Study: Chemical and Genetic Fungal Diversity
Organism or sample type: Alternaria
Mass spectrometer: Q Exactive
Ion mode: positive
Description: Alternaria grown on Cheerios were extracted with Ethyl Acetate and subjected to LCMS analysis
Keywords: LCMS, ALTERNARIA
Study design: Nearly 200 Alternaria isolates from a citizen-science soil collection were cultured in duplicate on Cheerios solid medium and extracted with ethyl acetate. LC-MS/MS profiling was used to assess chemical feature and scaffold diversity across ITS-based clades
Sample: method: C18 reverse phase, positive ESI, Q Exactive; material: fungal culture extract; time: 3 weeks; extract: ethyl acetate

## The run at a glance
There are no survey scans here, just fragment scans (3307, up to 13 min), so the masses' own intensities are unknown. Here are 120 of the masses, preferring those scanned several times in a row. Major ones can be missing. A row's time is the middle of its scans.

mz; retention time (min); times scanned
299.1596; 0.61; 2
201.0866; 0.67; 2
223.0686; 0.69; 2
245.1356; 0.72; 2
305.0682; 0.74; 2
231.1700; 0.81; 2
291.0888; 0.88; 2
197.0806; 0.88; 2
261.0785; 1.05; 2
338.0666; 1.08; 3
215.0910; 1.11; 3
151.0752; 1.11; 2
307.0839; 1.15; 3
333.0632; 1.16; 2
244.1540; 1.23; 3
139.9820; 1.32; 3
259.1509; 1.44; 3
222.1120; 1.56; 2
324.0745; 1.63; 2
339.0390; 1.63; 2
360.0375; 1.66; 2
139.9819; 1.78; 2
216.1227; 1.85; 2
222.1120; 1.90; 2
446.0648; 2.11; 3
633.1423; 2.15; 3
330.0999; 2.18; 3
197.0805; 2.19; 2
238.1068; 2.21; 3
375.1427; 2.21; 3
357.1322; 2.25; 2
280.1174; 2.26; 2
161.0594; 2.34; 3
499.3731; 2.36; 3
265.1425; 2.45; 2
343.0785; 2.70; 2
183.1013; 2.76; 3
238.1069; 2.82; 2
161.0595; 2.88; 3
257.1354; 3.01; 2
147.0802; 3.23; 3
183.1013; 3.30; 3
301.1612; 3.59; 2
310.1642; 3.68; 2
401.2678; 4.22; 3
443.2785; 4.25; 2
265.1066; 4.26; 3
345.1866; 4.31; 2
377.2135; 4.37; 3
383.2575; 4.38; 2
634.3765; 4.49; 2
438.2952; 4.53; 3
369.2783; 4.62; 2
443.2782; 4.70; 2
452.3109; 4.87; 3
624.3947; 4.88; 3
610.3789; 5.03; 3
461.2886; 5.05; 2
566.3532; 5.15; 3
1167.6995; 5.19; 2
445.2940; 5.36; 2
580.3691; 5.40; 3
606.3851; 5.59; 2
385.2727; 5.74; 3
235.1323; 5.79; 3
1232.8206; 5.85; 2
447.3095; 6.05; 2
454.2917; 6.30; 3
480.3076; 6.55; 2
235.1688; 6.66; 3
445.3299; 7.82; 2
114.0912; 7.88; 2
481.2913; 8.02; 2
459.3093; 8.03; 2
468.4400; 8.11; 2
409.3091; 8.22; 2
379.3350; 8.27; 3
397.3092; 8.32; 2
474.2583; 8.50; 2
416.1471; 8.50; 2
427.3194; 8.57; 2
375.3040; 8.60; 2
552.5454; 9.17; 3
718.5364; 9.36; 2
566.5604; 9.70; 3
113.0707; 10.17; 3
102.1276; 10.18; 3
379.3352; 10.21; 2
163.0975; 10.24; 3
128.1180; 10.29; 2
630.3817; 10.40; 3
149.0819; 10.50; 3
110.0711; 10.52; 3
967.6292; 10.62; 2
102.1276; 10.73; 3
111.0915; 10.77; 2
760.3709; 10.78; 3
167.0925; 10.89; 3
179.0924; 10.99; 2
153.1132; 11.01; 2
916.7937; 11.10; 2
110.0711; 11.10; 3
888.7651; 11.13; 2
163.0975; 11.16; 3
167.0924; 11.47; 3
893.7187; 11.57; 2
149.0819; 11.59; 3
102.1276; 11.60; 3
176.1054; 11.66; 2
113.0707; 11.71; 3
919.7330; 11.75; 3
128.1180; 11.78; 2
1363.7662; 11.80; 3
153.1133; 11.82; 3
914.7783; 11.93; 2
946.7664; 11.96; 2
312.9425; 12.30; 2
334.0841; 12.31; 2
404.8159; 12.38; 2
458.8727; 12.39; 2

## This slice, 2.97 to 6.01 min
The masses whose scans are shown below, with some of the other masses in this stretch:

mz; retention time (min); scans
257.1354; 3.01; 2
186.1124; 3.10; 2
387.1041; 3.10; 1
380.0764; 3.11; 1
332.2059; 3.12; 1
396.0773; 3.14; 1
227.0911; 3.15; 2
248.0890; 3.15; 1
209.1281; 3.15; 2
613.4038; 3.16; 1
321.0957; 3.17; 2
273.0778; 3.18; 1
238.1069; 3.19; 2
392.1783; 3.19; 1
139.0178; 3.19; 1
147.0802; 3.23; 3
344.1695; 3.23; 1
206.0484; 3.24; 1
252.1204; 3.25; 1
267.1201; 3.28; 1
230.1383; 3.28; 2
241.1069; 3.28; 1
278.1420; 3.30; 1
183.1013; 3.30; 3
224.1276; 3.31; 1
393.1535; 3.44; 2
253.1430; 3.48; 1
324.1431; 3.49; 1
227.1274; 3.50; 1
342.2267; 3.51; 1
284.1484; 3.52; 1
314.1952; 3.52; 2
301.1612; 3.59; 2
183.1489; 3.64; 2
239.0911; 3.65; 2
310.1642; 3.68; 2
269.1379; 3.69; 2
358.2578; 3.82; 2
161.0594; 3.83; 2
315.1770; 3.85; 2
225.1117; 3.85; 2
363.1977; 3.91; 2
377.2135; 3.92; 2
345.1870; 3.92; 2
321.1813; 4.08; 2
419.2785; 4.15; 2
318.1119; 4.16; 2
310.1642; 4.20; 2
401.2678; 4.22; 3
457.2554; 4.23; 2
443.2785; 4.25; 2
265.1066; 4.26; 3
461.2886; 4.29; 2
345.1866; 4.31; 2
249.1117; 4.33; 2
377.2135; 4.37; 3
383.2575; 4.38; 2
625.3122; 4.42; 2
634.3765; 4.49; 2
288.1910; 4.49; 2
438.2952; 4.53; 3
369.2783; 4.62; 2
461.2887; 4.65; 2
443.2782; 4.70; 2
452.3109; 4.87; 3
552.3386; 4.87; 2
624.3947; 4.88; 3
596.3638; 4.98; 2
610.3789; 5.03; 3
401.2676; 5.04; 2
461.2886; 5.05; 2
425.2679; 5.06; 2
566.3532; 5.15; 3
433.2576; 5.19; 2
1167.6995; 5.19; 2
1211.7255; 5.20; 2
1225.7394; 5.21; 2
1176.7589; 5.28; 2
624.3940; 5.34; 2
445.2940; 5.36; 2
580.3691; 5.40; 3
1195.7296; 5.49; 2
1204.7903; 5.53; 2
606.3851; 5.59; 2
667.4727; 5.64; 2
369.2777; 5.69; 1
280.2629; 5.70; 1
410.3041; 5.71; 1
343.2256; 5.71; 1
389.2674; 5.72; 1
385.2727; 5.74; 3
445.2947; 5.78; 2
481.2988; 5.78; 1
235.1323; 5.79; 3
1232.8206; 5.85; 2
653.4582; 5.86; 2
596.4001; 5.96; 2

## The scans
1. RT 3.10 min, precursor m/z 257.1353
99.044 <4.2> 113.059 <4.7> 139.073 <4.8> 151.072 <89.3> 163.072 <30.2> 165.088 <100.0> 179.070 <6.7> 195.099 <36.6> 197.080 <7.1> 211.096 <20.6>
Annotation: Best ion formula, uncertain: C9H17N6O3+.
Annotated peaks: 99.044 = C5H7O2+ (loss of C4H10N6O) | 163.072 = C6H7N6+ | 165.088 = C6H9N6+ (loss of C3H8O3) | 195.099 = C7H11N6O+ (loss of C2H6O2)
Chance of each structure for C9H16N6O3 [M+H]+: 0.11 COCNc1nc(NCC=O)nc(NCOC)n1 | 0.05 N-[4,6-bis(methoxymethylamino)-1,3,5-triazin-2-yl]acetamide, COCNc1nc(NCOC)nc(NC(C)=O)n1 | 0.84 something else

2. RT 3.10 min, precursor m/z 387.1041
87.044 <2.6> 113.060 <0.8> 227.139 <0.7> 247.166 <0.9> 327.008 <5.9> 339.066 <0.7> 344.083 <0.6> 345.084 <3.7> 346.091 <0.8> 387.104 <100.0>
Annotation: Best ion formula, uncertain: C18H20NaO8+. This ion alone may not settle the call.

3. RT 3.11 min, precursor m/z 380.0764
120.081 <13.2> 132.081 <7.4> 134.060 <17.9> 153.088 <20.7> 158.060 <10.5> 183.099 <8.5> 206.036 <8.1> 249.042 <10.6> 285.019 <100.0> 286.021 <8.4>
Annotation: C14H20Cl2N3O5+; most likely C14H16Cl2N2O5 as [M+NH4]+. No structure assigned.
Annotated peaks: 120.081 = C8H10N+ | 132.081 = C9H10N+ | 134.060 = C8H8NO+ | 158.060 = C10H8NO+ | 206.036 = C11H9ClNO+ | 249.042 = C12H10ClN2O2+ | 285.019 = C12H11Cl2N2O2+
Chance of each structure for C14H16Cl2N2O5 [M+NH4]+: 0.13 CC(=O)OCC(NC(=O)C(Cl)Cl)C(O)c1ccc(C(N)=O)cc1 (in silico) | 0.03 CC(=O)OCC(NC(=O)C(Cl)Cl)C(O)c1ccc(NC=O)cc1 (in silico) | 0.84 something else

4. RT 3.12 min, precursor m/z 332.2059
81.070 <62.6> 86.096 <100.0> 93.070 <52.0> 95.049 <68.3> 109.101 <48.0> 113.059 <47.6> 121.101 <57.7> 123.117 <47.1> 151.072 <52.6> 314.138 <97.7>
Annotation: Best ion formula, uncertain: C16H30NO6+. This scan alone may not settle the call.
Annotated peaks: 81.070 = C6H9+ | 86.096 = C5H12N+ | 93.070 = C7H9+ | 95.049 = C6H7O+ | 109.101 = C8H13+ | 113.059 = C6H9O2+ | 121.101 = C9H13+ | 123.117 = C9H15+

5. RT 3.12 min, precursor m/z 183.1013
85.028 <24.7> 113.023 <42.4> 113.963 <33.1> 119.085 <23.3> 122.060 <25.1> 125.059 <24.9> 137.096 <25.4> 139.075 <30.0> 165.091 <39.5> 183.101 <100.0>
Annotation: C10H15O3+; most likely C10H14O3 as [M+H]+. No structure assigned.
Annotated peaks: 85.028 = C4H5O2+ (loss of C6H10O) | 113.023 = C5H5O3+ (loss of C5H10) | 119.085 = C9H11+ (loss of CH2O2 + H2O) | 125.059 = C7H9O2+ (loss of C3H6O) | 137.096 = C9H13O+ (loss of CH2O2) | 139.075 = C8H11O2+ (loss of C2H4O) | 165.091 = C10H13O2+ (loss of H2O) | 183.101 = precursor

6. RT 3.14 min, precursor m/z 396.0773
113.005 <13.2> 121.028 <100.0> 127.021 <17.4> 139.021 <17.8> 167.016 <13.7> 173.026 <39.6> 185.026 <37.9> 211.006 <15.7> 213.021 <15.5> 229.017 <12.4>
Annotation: Probably not a sample metabolite as such: calcium adduct ion, CaC16H22NO6S+.

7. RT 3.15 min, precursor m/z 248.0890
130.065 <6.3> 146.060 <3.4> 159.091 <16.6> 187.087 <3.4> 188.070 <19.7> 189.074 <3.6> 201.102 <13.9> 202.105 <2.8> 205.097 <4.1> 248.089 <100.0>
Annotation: Best ion formula, uncertain: C11H15NNaO4+. This scan alone may not settle the call.

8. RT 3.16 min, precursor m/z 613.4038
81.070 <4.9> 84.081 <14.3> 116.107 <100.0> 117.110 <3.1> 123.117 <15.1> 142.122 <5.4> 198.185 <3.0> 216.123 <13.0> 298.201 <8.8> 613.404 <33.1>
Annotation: Best ion formula, uncertain: C32H57N2O9+.
Annotated peaks: 81.070 = C6H9+ | 84.081 = C5H10N+ | 116.107 = C6H14NO+ | 123.117 = C9H15+ | 142.122 = C8H16NO+ | 216.123 = C10H18NO4+ | 298.201 = C16H28NO4+ | 613.404 = precursor

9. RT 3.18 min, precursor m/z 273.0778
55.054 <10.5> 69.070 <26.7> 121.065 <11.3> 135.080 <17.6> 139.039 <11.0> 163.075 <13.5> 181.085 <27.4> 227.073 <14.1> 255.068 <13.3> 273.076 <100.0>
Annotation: Mass differences fit H2O to 255.068, CH2O2 to 227.073. Small ions: 139.039 C7H7O3+, 135.080 C9H11O+, 121.065 C8H9O+, 69.070 C5H9+, 55.054 C4H7+.

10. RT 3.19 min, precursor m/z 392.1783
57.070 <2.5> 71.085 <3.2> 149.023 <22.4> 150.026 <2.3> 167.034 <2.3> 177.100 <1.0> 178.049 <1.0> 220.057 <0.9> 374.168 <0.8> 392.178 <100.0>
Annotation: C17H27N3NaO6+; most likely C17H27N3O6 as [M+Na]+. No structure assigned. This ion alone may not settle the call.
Annotated peaks: 57.070 = C4H9+ | 71.085 = C5H11+ | 149.023 = C8H5O3+ | 167.034 = C8H7O4+ | 177.100 = C8H14N2NaO+ | 178.049 = C9H8NO3+ | 220.057 = C9H11NNaO4+ (loss of C8H16N2O2) | 392.178 = precursor

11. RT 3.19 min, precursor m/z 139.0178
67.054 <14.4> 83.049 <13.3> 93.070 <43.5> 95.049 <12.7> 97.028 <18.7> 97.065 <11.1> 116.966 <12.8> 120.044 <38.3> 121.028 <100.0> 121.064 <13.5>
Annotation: Not annotated.

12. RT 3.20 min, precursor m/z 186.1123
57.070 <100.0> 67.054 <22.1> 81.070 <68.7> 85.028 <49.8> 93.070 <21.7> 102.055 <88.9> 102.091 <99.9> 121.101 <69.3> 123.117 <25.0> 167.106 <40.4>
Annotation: C9H16NO3+; most likely C9H15NO3 as [M+H]+. No structure assigned.
Annotated peaks: 57.070 = C4H9+ (loss of C5H7NO3) | 67.054 = C5H7+ (loss of C4H9NO3) | 81.070 = C6H9+ (loss of C3H7NO3) | 85.028 = C4H5O2+ (loss of C5H11NO) | 93.070 = C7H9+ (loss of C2H7NO3) | 102.055 = C4H8NO2+ (loss of C5H8O) | 102.091 = C5H12NO+ (loss of C4H4O2)
Chance of each structure for C9H15NO3 [M+H]+: 0.07 CC(=O)CC(=O)NC(=O)CC(C)C (in silico) | 0.06 2-methyl-N-(3-oxobutanoyl)butanamide, CCC(C)C(=O)NC(=O)CC(C)=O | 0.04 N-(3-oxobutanoyl)pentanamide, CCCCC(=O)NC(=O)CC(C)=O | 0.83 something else

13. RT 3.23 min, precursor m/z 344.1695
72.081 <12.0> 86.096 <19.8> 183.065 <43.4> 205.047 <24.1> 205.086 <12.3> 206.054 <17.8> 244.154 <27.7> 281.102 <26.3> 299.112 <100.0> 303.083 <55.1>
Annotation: Best ion formula, uncertain: C16H26NO7+. This ion alone may not settle the call.
Annotated peaks: 72.081 = C4H10N+ | 86.096 = C5H12N+ | 183.065 = C9H11O4+ (loss of C7H15NO3) | 244.154 = C12H22NO4+ (loss of C4H4O3) | 281.102 = C14H17O6+ | 299.112 = C14H19O7+ (loss of C2H7N)

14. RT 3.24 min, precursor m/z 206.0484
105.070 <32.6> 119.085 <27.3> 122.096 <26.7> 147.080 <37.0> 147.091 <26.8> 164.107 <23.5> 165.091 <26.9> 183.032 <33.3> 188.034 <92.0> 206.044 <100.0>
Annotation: Unknown.

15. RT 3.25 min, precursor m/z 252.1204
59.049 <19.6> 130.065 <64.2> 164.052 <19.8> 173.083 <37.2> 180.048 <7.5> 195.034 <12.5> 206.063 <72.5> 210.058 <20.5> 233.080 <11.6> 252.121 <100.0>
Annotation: Best ion formula, uncertain: C11H19NNaO4+. This scan alone may not settle the call.

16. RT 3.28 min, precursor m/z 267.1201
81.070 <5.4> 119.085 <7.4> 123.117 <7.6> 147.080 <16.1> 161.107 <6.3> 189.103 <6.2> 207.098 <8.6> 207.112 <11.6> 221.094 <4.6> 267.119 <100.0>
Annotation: Small ions: 161.107 C10H13N2+, 123.117 C9H15+, 81.070 C6H9+.

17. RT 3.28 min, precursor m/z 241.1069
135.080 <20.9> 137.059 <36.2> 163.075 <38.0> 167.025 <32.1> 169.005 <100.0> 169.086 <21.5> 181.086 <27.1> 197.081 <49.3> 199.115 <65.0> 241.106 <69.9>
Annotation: C12H17O5+; most likely C12H16O5 as [M+H]+. No structure assigned. This scan alone may not settle the call.
Annotated peaks: 135.080 = C9H11O+ (loss of C3H6O4) | 137.059 = C8H9O2+ (loss of C4H8O3) | 163.075 = C10H11O2+ (loss of C2H6O3) | 169.086 = C9H13O3+ (loss of C3H4O2) | 181.086 = C10H13O3+ (loss of C2H4O2) | 197.081 = C10H13O4+ (loss of C2H4O) | 241.106 = precursor
Chance of each structure for C12H16O5 [M+H]+: 0.15 CMPF, CCCc1oc(CCC(=O)O)c(C(=O)O)c1C | 0.85 something else

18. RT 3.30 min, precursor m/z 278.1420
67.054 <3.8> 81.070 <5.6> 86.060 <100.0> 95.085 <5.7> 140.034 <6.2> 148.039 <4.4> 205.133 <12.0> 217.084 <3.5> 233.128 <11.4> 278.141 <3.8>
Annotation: Small ions: 95.085 C7H11+, 86.060 C4H8NO+, 81.070 C6H9+. Formula candidates: C12H24NO4S+, score 0.16.

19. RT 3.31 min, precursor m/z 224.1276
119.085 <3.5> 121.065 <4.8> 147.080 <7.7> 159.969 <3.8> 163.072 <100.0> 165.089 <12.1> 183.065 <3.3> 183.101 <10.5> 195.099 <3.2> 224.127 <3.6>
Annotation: The ion is C12H18NO3+. Some main peaks are unassigned, so the spectrum may be mixed.

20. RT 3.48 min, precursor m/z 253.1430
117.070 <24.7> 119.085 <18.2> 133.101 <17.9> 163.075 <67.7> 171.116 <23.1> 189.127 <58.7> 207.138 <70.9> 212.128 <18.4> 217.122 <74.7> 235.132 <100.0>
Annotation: C14H21O4+; most likely C14H20O4 as [M+H]+. No structure assigned.
Annotated peaks: 117.070 = C9H9+ (loss of C5H12O4) | 119.085 = C9H11+ (loss of C5H10O4) | 133.101 = C10H13+ (loss of C4H8O4) | 163.075 = C10H11O2+ (loss of C4H10O2) | 171.116 = C13H15+ | 189.127 = C13H17O+ (loss of CH2O2 + H2O) | 207.138 = C13H19O2+ (loss of CH2O2) | 217.122 = C14H17O2+ (loss of 2 H2O) | 235.132 = C14H19O3+ (loss of H2O)

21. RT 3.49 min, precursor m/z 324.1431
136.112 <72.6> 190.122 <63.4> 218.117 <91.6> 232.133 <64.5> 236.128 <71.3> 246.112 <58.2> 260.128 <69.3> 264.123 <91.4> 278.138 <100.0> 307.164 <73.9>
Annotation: C16H22NO6+; most likely C16H21NO6 as [M+H]+. No structure assigned.
Annotated peaks: 136.112 = C9H14N+ (loss of C7H8O6) | 190.122 = C12H16NO+ (loss of C4H6O5) | 218.117 = C13H16NO2+ (loss of C3H6O4) | 232.133 = C14H18NO2+ (loss of C2H4O4) | 236.128 = C13H18NO3+ (loss of C3H4O3) | 246.112 = C14H16NO3+ (loss of C2H6O3) | 260.128 = C15H18NO3+ (loss of CH2O2 + H2O) | 264.123 = C14H18NO4+ (loss of C2H4O2) | 278.138 = C15H20NO4+ (loss of CH2O2)

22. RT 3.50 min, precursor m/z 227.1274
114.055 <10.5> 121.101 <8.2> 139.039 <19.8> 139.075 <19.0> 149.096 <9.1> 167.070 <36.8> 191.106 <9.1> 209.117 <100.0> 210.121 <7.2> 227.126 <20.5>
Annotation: C12H19O4+; most likely C12H18O4 as [M+H]+. No structure assigned. Likely class: Pyrans.
Annotated peaks: 121.101 = C9H13+ (loss of C3H6O4) | 139.039 = C7H7O3+ (loss of C5H12O) | 139.075 = C8H11O2+ (loss of C4H8O2) | 149.096 = C10H13O+ (loss of C2H6O3) | 167.070 = C9H11O3+ (loss of C3H8O) | 191.106 = C12H15O2+ (loss of 2 H2O) | 209.117 = C12H17O3+ (loss of H2O) | 227.126 = precursor
Chance of each structure for C12H18O4 [M+H]+: 0.31 Scopupyrone, COc1cc(C(C)CC(C)O)oc(=O)c1C | 0.69 something else

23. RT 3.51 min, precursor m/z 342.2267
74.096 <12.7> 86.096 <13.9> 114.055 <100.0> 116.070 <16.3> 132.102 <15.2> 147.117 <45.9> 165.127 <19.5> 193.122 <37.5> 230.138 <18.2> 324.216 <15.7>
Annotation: C18H32NO5+; most likely C18H31NO5 as [M+H]+. No structure assigned. Likely class: Carboxylic acids and derivatives.
Annotated peaks: 74.096 = C4H12N+ | 86.096 = C5H12N+ | 114.055 = C5H8NO2+ | 116.070 = C5H10NO2+ | 132.102 = C6H14NO2+ | 147.117 = C11H15+ (loss of C7H17NO5) | 165.127 = C11H17O+ (loss of C7H15NO4) | 193.122 = C12H17O2+ (loss of C6H15NO3) | 230.138 = C11H20NO4+ (loss of C7H12O) | 324.216 = C18H30NO4+ (loss of H2O)

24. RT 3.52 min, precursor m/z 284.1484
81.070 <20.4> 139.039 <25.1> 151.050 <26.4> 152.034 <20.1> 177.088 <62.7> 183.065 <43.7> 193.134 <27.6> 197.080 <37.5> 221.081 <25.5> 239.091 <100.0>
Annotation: The ion is C14H22NO5+.
Annotated peaks: 81.070 = C6H9+ | 139.039 = C7H7O3+ (loss of C7H15NO2) | 152.034 = C7H6NO3+ (loss of C7H16O2) | 183.065 = C9H11O4+ (loss of C5H11NO) | 197.080 = C10H13O4+ (loss of C4H9NO) | 221.081 = C12H13O4+ | 239.091 = C12H15O5+ (loss of C2H7N)

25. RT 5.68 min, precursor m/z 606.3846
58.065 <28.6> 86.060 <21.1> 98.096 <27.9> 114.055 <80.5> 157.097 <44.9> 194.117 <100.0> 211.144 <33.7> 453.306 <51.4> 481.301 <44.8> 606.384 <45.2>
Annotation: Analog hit: Destruxin B | CCC(C)C1NC(=O)C2CCCN2C(=O)C(CC(C)C)OC(=O)CCNC(=O)C(C)N(C)C(=O)C(C(C)C)N(C)C1=O | [M+H]+ | delta +12.0000 | +C. So [M+H]+ of C31H51N5O7. The formula is firmer than the structure.
Annotated peaks: 58.065 = C3H8N+ | 86.060 = C4H8NO+ | 98.096 = C6H12N+ | 114.055 = C5H8NO2+ | 157.097 = C7H13N2O2+ | 194.117 = C11H16NO2+ | 211.144 = C11H19N2O2+ | 453.306 = C23H41N4O5+ (loss of C8H11NO2) | 481.301 = C24H41N4O6+ (loss of C7H11NO) | 606.384 = precursor

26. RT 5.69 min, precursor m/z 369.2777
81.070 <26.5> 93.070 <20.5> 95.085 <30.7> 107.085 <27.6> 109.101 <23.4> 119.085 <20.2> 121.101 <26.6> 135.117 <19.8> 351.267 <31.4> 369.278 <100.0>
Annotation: The ion is C25H37O2+.
Annotated peaks: 81.070 = C6H9+ | 93.070 = C7H9+ | 95.085 = C7H11+ | 107.085 = C8H11+ | 109.101 = C8H13+ | 119.085 = C9H11+ | 121.101 = C9H13+ | 135.117 = C10H15+ | 351.267 = C25H35O+ (loss of H2O) | 369.278 = precursor

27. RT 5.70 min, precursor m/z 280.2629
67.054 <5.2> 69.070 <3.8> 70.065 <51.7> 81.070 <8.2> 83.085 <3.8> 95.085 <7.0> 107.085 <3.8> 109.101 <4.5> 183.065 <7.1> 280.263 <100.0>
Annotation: The ion is C18H34NO+.
Annotated peaks: 67.054 = C5H7+ | 69.070 = C5H9+ | 70.065 = C4H8N+ | 81.070 = C6H9+ (loss of C12H25NO) | 83.085 = C6H11+ (loss of C12H23NO) | 95.085 = C7H11+ (loss of C11H23NO) | 107.085 = C8H11+ (loss of C10H23NO) | 109.101 = C8H13+ (loss of C10H21NO) | 280.263 = precursor

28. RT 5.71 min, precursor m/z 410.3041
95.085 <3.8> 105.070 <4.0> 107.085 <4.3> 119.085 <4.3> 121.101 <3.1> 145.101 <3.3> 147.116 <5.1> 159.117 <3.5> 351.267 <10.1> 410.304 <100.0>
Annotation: The ion is C27H40NO2+.
Annotated peaks: 95.085 = C7H11+ | 105.070 = C8H9+ | 107.085 = C8H11+ | 119.085 = C9H11+ | 121.101 = C9H13+ | 145.101 = C11H13+ | 147.116 = C11H15+ | 159.117 = C12H15+ | 351.267 = C25H35O+ (loss of C2H5NO) | 410.304 = precursor

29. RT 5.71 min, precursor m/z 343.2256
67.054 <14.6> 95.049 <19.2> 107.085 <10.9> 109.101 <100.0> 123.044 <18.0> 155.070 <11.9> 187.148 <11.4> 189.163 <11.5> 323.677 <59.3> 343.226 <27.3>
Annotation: The ion is C22H31O3+.
Annotated peaks: 67.054 = C5H7+ | 95.049 = C6H7O+ | 107.085 = C8H11+ | 109.101 = C8H13+ | 123.044 = C7H7O2+ | 155.070 = C8H11O3+ (loss of C14H20) | 187.148 = C14H19+ (loss of C8H12O3) | 189.163 = C14H21+ (loss of C8H10O3) | 343.226 = precursor

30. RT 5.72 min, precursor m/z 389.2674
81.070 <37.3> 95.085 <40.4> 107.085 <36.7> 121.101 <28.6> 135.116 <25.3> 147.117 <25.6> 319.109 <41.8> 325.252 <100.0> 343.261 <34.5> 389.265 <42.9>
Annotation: The ion is C24H37O4+.
Annotated peaks: 81.070 = C6H9+ | 95.085 = C7H11+ | 107.085 = C8H11+ | 121.101 = C9H13+ | 135.116 = C10H15+ | 147.117 = C11H15+ | 325.252 = C23H33O+ (loss of CH2O2 + H2O) | 343.261 = C23H35O2+ (loss of CH2O2) | 389.265 = precursor

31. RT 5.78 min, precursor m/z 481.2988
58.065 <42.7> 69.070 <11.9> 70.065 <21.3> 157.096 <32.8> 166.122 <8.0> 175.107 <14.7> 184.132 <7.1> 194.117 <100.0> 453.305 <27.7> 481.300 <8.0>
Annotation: C24H41N4O6+; most likely C24H40N4O6 as [M+H]+. No structure assigned. Likely class: Peptidomimetics.
Annotated peaks: 58.065 = C3H8N+ | 69.070 = C5H9+ | 70.065 = C4H8N+ | 157.096 = C7H13N2O2+ | 166.122 = C10H16NO+ | 175.107 = C7H15N2O3+ | 184.132 = C10H18NO2+ | 194.117 = C11H16NO2+ | 453.305 = C23H41N4O5+ (loss of CO) | 481.300 = precursor

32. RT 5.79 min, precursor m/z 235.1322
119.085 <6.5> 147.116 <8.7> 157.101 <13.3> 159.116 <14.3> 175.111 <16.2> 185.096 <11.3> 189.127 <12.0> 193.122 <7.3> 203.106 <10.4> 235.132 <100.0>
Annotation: The ion is C14H19O3+. Likely class: Pyrans.
Annotated peaks: 119.085 = C9H11+ (loss of C5H8O3) | 147.116 = C11H15+ (loss of C3H4O3) | 157.101 = C12H13+ (loss of C2H6O3) | 159.116 = C12H15+ (loss of C2H4O3) | 175.111 = C12H15O+ (loss of C2H4O2) | 185.096 = C13H13O+ | 189.127 = C13H17O+ (loss of CH2O2) | 193.122 = C12H17O2+ (loss of C2H2O) | 203.106 = C13H15O2+ (loss of CH4O) | 235.132 = precursor

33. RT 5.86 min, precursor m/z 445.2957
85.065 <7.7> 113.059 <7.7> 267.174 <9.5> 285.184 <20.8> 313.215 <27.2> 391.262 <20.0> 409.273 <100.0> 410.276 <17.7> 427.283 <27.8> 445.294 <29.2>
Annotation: C27H41O5+; most likely C27H40O5 as [M+H]+. No structure assigned.
Annotated peaks: 85.065 = C5H9O+ | 113.059 = C6H9O2+ | 267.174 = C19H23O+ (loss of C8H18O4) | 285.184 = C19H25O2+ (loss of C8H16O3) | 313.215 = C21H29O2+ (loss of C6H12O3) | 391.262 = C27H35O2+ (loss of 3 H2O) | 409.273 = C27H37O3+ (loss of 2 H2O) | 427.283 = C27H39O4+ (loss of H2O) | 445.294 = precursor

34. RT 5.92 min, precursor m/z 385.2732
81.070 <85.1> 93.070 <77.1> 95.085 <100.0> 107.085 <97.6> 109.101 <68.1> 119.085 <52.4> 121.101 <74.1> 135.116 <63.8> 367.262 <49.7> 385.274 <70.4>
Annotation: [M+H-H2O]+, C25H38O4, CC1=CCC2(C)C(=O)C(O)=C(C(C)CO)C2CC=C(C)C(O)CCC(C)=CCC1, terpestacin [level 2]. Belongs to Organooxygen compounds.
Annotated peaks: 81.070 = C6H9+ | 93.070 = C7H9+ | 95.085 = C7H11+ | 107.085 = C8H11+ | 109.101 = C8H13+ | 119.085 = C9H11+ | 121.101 = C9H13+ | 135.116 = C10H15+ | 367.262 = C25H35O2+ (loss of H2O) | 385.274 = precursor

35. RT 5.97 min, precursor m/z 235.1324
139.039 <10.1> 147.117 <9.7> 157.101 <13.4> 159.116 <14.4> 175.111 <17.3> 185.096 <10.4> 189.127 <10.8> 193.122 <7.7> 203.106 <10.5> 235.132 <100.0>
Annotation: The ion is C14H19O3+. Likely class: Pyrans.
Annotated peaks: 139.039 = C7H7O3+ (loss of C7H12) | 147.117 = C11H15+ (loss of C3H4O3) | 157.101 = C12H13+ (loss of C2H6O3) | 159.116 = C12H15+ (loss of C2H4O3) | 175.111 = C12H15O+ (loss of C2H4O2) | 185.096 = C13H13O+ | 189.127 = C13H17O+ (loss of CH2O2) | 193.122 = C12H17O2+ (loss of C2H2O) | 203.106 = C13H15O2+ (loss of CH4O) | 235.132 = precursor

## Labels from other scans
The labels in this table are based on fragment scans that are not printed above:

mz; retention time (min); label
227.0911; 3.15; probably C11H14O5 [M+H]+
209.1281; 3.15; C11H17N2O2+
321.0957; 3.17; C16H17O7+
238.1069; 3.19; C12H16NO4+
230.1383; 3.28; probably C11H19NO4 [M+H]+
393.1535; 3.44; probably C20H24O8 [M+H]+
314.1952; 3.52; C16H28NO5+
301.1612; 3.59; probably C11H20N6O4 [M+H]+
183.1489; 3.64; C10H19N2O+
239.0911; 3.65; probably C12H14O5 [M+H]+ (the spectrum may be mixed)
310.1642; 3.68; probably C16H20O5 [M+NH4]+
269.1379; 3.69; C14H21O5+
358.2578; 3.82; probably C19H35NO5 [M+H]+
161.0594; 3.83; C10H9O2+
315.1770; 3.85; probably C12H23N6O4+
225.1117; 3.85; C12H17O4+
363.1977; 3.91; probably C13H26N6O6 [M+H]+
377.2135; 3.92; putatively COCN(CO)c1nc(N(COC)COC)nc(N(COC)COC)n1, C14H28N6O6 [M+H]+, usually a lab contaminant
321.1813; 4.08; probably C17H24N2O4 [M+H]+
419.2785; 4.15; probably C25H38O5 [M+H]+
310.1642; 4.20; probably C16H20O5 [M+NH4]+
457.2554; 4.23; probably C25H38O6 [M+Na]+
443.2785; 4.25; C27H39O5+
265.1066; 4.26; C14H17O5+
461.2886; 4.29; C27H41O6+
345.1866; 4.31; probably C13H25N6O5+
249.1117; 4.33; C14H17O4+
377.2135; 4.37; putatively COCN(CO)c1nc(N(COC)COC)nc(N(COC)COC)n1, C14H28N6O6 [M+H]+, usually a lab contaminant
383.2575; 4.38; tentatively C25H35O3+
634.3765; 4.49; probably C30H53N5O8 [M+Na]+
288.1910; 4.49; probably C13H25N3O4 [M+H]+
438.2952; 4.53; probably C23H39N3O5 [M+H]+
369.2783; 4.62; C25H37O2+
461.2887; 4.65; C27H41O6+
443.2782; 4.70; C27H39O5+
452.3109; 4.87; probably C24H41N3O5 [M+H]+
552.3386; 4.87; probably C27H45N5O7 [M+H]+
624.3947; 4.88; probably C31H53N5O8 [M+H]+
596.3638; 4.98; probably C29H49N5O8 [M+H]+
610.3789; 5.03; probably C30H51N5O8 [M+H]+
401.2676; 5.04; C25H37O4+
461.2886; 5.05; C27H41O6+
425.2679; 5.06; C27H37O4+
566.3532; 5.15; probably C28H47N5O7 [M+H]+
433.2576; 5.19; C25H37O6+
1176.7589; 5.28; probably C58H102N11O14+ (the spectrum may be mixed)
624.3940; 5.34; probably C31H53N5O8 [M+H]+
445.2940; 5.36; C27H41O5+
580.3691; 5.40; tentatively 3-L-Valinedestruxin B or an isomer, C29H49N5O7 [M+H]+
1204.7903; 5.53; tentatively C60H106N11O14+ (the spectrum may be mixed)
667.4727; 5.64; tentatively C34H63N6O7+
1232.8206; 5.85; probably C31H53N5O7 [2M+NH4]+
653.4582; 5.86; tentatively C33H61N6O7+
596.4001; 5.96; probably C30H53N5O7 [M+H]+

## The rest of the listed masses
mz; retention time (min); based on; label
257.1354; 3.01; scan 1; tentatively C9H17N6O3+
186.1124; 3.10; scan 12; probably C9H15NO3 [M+H]+
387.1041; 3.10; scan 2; tentatively C18H20NaO8+
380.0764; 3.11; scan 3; probably C14H16Cl2N2O5 [M+NH4]+
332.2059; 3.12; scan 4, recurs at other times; tentatively C16H30NO6+ (perhaps background, or a peak's tail)
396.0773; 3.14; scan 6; probably a calcium adduct ion
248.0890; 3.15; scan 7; tentatively C11H15NNaO4+
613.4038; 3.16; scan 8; tentatively C32H57N2O9+
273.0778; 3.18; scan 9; not assigned
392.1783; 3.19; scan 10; probably C17H27N3O6 [M+Na]+
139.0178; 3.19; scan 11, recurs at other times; not assigned (perhaps background, or a peak's tail)
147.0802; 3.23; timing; probably [M+H-2H2O]+ of the molecule that gives 183.1013 (C10H14O3)
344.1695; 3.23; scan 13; tentatively C16H26NO7+
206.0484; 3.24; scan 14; not assigned
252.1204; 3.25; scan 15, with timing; probably [M+Na]+ of the molecule that gives 230.1383 (C11H19NO4)
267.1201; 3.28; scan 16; not assigned
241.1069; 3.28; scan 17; probably C12H16O5 [M+H]+
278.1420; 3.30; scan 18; not assigned
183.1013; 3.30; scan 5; probably C10H14O3 [M+H]+
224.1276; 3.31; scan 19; probably C12H18NO3+ (the spectrum may be mixed)
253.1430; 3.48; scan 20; probably C14H20O4 [M+H]+
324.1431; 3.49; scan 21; probably C16H21NO6 [M+H]+
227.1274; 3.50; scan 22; probably C12H18O4 [M+H]+
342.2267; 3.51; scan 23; probably C18H31NO5 [M+H]+
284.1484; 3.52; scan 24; C14H22NO5+
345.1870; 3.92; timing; probably [M+H-H2O]+ of the molecule that gives 363.1977 (C13H26N6O6)
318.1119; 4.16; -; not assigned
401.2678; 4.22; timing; probably [M+H-H2O]+ of the molecule that gives 419.2785 (C25H38O5)
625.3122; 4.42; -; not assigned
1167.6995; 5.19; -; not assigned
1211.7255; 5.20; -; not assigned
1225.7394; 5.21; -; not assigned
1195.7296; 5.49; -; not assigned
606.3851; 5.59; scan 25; probably C31H51N5O7 [M+H]+
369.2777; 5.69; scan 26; C25H37O2+
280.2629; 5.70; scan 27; C18H34NO+
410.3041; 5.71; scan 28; C27H40NO2+
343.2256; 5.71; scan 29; C22H31O3+
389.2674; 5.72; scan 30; C24H37O4+
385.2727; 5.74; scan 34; putatively terpestacin, C25H38O4 [M+H-H2O]+
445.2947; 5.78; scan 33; probably C27H40O5 [M+H]+
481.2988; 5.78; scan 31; probably C24H40N4O6 [M+H]+
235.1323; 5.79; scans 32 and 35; C14H19O3+

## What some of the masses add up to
- At 3.28 min, 2 masses probably come from one molecule, C11H19NO4: 230.1383 [M+H]+ and 252.1204 [M+Na]+.
- At 3.30 min, 2 masses probably come from one molecule, C10H14O3: 183.1013 [M+H]+ and 147.0802 [M+H-2H2O]+.
- At 3.91 min, 2 masses probably come from one molecule, C13H26N6O6: 363.1977 [M+H]+ and 345.1870 [M+H-H2O]+.
- At 4.15 min, 2 masses probably come from one molecule, C25H38O5: 419.2785 [M+H]+ and 401.2678 [M+H-H2O]+.